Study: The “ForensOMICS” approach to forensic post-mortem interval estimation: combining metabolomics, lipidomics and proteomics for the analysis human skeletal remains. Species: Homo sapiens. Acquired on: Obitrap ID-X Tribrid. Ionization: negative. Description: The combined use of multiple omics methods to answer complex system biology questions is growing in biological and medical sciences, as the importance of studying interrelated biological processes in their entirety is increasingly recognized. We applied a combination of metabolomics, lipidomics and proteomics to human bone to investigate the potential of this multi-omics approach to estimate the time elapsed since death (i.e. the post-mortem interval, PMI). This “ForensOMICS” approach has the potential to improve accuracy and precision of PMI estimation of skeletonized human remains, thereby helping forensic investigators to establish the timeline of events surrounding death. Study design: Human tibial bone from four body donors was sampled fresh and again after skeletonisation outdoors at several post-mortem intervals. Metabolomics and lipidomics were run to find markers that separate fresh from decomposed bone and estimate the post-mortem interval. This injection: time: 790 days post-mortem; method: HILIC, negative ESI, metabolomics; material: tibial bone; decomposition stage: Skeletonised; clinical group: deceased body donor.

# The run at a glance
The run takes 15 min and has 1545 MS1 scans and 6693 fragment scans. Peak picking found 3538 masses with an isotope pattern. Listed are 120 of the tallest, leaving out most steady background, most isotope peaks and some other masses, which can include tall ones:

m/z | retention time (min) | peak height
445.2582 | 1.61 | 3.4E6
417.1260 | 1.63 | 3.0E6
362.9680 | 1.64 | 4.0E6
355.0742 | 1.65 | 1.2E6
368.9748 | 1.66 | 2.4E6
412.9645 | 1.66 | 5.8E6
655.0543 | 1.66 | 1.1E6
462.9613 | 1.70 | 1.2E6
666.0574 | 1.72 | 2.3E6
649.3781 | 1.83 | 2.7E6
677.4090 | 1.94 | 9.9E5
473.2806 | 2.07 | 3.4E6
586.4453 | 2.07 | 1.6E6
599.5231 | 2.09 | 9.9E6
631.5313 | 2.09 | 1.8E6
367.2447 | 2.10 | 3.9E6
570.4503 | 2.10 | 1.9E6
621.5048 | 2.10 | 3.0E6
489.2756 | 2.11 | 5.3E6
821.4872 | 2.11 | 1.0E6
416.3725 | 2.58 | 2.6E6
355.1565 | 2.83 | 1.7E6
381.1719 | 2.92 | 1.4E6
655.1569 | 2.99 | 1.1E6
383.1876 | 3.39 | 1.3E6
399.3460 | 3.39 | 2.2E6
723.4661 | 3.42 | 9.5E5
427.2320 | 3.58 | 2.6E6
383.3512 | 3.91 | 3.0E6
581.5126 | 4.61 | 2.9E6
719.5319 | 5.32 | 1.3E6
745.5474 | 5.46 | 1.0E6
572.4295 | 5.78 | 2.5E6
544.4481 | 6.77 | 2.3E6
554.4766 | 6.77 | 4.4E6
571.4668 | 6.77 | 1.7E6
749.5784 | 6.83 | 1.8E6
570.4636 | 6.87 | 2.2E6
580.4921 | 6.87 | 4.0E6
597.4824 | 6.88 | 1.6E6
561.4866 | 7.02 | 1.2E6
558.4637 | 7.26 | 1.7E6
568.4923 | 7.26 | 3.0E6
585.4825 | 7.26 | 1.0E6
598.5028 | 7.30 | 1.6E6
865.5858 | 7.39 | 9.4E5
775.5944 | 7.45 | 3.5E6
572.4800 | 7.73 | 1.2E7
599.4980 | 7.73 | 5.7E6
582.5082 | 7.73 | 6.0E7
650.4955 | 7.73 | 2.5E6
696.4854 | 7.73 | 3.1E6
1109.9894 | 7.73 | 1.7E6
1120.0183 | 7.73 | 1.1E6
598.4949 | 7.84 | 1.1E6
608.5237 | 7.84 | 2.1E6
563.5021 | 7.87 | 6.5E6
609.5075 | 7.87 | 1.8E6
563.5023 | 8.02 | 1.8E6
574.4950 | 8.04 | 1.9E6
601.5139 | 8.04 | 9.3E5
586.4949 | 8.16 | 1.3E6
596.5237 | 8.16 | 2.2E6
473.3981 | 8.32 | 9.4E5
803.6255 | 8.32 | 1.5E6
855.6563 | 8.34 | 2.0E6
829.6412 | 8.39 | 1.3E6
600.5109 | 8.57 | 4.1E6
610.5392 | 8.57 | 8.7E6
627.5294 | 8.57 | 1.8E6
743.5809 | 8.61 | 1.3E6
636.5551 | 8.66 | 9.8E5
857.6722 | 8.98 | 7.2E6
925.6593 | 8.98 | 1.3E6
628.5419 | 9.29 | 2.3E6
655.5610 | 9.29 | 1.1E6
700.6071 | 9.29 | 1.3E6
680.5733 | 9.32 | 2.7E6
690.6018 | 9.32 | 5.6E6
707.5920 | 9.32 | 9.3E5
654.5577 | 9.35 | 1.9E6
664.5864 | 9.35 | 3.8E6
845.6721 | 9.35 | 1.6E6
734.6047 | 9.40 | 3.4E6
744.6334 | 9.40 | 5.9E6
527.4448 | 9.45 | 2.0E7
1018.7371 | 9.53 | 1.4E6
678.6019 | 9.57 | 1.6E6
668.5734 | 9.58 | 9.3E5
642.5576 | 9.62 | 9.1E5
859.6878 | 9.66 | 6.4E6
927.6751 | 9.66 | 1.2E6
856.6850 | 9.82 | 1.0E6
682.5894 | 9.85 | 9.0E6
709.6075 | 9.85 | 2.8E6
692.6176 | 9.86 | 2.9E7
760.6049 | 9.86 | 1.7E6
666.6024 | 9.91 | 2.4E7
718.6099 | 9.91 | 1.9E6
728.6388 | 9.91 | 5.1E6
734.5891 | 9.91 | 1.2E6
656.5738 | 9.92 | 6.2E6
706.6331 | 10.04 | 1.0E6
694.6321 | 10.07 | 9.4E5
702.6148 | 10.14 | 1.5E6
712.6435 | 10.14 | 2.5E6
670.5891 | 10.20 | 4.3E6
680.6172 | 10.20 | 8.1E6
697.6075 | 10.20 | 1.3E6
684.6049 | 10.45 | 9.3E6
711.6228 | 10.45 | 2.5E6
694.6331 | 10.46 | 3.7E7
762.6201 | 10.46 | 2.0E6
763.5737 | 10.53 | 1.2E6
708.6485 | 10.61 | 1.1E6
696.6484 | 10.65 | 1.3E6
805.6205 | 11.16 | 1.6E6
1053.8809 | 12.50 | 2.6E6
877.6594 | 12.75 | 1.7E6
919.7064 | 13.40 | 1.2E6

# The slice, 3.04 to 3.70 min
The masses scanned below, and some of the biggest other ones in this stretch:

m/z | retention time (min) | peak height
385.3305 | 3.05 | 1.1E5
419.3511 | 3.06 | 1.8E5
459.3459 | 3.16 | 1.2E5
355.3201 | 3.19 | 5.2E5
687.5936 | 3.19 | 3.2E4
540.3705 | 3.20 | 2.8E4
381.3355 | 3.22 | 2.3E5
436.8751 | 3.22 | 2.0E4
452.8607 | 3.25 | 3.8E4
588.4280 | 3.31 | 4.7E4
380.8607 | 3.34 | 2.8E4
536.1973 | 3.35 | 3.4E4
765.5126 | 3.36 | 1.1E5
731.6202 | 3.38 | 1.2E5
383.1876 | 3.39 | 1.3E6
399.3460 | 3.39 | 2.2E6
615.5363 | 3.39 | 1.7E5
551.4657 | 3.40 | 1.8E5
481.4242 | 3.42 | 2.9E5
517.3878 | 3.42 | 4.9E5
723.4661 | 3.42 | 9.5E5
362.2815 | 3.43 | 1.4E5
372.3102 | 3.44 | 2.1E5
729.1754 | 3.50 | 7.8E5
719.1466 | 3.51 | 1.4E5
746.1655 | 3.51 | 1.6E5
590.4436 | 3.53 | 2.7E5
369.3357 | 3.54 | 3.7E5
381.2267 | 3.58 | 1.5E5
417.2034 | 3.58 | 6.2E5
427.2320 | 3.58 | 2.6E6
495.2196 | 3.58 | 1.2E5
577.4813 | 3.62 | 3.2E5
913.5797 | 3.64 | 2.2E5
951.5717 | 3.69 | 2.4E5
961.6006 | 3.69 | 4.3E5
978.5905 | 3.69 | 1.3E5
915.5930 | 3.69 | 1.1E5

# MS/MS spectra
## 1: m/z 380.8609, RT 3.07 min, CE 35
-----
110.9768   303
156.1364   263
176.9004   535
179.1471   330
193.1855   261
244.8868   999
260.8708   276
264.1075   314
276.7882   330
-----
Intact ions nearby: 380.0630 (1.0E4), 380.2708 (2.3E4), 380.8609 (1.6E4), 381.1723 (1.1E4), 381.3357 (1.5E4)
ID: Reads as inorganic or metal-containing ion. The spectrum may be mixed.

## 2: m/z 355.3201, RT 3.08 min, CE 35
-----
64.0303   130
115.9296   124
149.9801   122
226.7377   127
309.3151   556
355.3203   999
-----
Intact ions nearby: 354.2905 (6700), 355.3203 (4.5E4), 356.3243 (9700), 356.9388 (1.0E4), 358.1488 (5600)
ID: The ion is C22H43O3-.
Fragment ions: 309.3151 = C21H41O-; 355.3203 = C22H43O3- precursor

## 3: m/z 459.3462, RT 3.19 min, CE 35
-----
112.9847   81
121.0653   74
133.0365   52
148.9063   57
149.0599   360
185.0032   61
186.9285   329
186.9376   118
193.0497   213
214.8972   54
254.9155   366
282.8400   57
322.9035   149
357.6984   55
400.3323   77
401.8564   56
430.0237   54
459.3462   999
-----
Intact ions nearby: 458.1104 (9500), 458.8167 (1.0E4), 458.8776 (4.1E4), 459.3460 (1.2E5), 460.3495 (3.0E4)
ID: The ion is C29H47O4-.

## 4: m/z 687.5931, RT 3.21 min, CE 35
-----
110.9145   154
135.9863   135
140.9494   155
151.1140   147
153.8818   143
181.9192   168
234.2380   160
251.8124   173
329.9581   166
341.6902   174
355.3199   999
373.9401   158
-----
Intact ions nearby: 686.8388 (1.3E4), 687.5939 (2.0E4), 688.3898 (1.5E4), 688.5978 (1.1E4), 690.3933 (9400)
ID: Reads as inorganic or metal-containing ion.

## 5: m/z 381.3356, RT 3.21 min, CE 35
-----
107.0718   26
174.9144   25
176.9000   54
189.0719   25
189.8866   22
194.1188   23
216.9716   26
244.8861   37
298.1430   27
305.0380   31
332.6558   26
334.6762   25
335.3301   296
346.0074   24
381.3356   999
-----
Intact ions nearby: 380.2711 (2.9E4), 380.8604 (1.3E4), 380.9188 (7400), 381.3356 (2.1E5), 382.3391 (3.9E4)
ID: Best ion formula, uncertain: C24H45O3-. A better scan would help confirm this.
Fragment ions: 107.0718 = C4H11O3-; 335.3301 = C23H43O-; 381.3356 = C24H45O3- precursor

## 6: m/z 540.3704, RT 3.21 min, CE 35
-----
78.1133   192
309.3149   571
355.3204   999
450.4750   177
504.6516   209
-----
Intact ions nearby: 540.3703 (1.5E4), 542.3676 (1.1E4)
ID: Ranked ion formulas (unconfirmed): C33H50NO5-, score 0.20.

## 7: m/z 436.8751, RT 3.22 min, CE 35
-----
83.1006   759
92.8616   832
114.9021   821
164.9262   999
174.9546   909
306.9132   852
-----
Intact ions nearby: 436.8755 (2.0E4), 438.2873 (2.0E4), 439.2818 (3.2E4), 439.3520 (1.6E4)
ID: Reads as inorganic or metal-containing ion.

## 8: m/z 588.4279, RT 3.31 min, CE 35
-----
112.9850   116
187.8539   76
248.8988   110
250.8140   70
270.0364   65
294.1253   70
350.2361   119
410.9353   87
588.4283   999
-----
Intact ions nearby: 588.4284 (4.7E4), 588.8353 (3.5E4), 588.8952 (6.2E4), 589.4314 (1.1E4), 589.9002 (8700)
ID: The ion is C32H62NO6S-. A better scan would help confirm this. The spectrum may be mixed.

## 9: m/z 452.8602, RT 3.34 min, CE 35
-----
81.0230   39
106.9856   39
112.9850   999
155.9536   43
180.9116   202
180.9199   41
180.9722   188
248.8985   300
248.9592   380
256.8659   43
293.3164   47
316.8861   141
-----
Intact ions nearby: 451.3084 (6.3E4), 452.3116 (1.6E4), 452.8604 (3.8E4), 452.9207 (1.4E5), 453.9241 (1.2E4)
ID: Reads as inorganic or metal-containing ion. The spectrum may be mixed.

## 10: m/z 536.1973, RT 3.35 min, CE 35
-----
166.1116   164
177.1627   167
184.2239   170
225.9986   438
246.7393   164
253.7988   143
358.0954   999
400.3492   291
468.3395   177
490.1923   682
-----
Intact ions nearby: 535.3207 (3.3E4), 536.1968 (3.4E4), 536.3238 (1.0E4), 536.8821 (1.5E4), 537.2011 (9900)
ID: Neutral losses: CH2O2 to 490.1923. Ranked ion formulas (unconfirmed): C22H34NO14-, score 0.67. Assuming C22H34NO14-: fragments: 490.1923 C21H32NO12-, 358.0954 C11H20NO12-, 177.1627 C13H21-.

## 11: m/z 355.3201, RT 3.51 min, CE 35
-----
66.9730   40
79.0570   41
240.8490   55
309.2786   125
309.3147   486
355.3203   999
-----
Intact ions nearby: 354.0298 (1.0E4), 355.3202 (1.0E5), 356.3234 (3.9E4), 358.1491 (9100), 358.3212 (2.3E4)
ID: The ion is C22H43O3-.
Fragment ions: 309.2786 = C20H37O2-; 309.3147 = C21H41O-; 355.3203 = C22H43O3- precursor

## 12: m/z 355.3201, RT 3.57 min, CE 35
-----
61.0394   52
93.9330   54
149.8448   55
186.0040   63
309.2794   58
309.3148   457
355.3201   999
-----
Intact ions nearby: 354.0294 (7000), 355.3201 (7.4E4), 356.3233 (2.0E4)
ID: Best ion formula, uncertain: C22H43O3-.
Fragment ions: 309.2794 = C20H37O2-; 309.3148 = C21H41O-; 355.3201 = C22H43O3- precursor

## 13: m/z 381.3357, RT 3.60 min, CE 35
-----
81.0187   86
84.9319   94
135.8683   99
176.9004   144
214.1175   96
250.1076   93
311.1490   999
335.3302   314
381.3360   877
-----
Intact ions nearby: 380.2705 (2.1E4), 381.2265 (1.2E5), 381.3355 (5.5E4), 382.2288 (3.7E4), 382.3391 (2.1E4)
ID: The ion is C24H45O3-. This ion alone may not settle the call. The spectrum may be mixed.

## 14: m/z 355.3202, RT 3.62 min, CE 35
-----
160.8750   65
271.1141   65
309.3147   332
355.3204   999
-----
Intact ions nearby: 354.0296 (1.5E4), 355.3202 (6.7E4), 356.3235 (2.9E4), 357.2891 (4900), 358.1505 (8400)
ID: The ion is C22H43O3-. Class: Fatty Acyls.
Fragment ions: 309.3147 = C21H41O-; 355.3204 = C22H43O3- precursor

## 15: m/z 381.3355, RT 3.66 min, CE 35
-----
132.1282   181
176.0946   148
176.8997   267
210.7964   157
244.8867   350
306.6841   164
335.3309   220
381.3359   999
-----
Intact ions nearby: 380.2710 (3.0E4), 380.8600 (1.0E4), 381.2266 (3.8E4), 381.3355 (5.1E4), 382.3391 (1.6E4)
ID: The ion is C24H45O3-. This ion alone may not settle the call.

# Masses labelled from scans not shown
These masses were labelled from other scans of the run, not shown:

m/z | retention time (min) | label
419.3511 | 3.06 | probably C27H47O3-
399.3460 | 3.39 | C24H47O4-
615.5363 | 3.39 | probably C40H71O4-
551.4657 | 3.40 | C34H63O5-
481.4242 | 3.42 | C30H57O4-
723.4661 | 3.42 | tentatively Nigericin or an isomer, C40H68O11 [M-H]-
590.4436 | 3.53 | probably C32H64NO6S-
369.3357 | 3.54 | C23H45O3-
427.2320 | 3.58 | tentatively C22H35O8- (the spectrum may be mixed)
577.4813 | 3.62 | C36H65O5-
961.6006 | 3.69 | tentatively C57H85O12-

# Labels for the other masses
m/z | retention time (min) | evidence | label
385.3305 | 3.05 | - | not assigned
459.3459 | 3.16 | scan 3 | probably C29H47O4-
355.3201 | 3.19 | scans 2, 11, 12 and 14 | C22H43O3-
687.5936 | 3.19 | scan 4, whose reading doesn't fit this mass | not assigned
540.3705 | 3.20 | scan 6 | not assigned
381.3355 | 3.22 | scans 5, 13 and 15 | tentatively C24H45O3-
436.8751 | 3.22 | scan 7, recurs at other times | probably an inorganic or metal-containing ion (perhaps background, or a peak's tail)
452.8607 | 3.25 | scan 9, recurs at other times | probably an inorganic or metal-containing ion (perhaps background, or a peak's tail)
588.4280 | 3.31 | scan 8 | probably C32H62NO6S- (the spectrum may be mixed)
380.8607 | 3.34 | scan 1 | probably an inorganic or metal-containing ion
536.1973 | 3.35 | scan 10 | not assigned
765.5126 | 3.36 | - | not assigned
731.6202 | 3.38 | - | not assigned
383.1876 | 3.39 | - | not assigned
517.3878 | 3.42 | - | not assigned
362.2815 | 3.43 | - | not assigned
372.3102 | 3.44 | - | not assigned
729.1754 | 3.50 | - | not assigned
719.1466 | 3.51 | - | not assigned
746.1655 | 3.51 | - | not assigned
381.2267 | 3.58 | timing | probably [M-H]- of the molecule that gives 427.2320 (tentatively C21H34O6)
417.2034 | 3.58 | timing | probably [M+Cl]- of the molecule that gives 427.2320 (tentatively C21H34O6)
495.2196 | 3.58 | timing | probably [M+HCOO+HCOONa]- of the molecule that gives 427.2320 (tentatively C21H34O6)
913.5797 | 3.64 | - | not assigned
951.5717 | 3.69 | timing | probably [M+Cl]- of the molecule that gives 961.6006 (tentatively C56H84O10)
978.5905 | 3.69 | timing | probably [M+NO3]- of the molecule that gives 961.6006 (tentatively C56H84O10)
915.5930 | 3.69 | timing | probably [M-H]- of the molecule that gives 961.6006 (tentatively C56H84O10)

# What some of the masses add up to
- At 3.58 min, 4 masses probably come from one molecule, C21H34O6: 427.2320 [M+HCOO]-, 381.2267 [M-H]-, 417.2034 [M+Cl]- and 495.2196 [M+HCOO+HCOONa]-.
- At 3.69 min, 4 masses probably come from one molecule, C56H84O10: 961.6006 [M+HCOO]-, 915.5930 [M-H]-, 951.5717 [M+Cl]- and 978.5905 [M+NO3]-.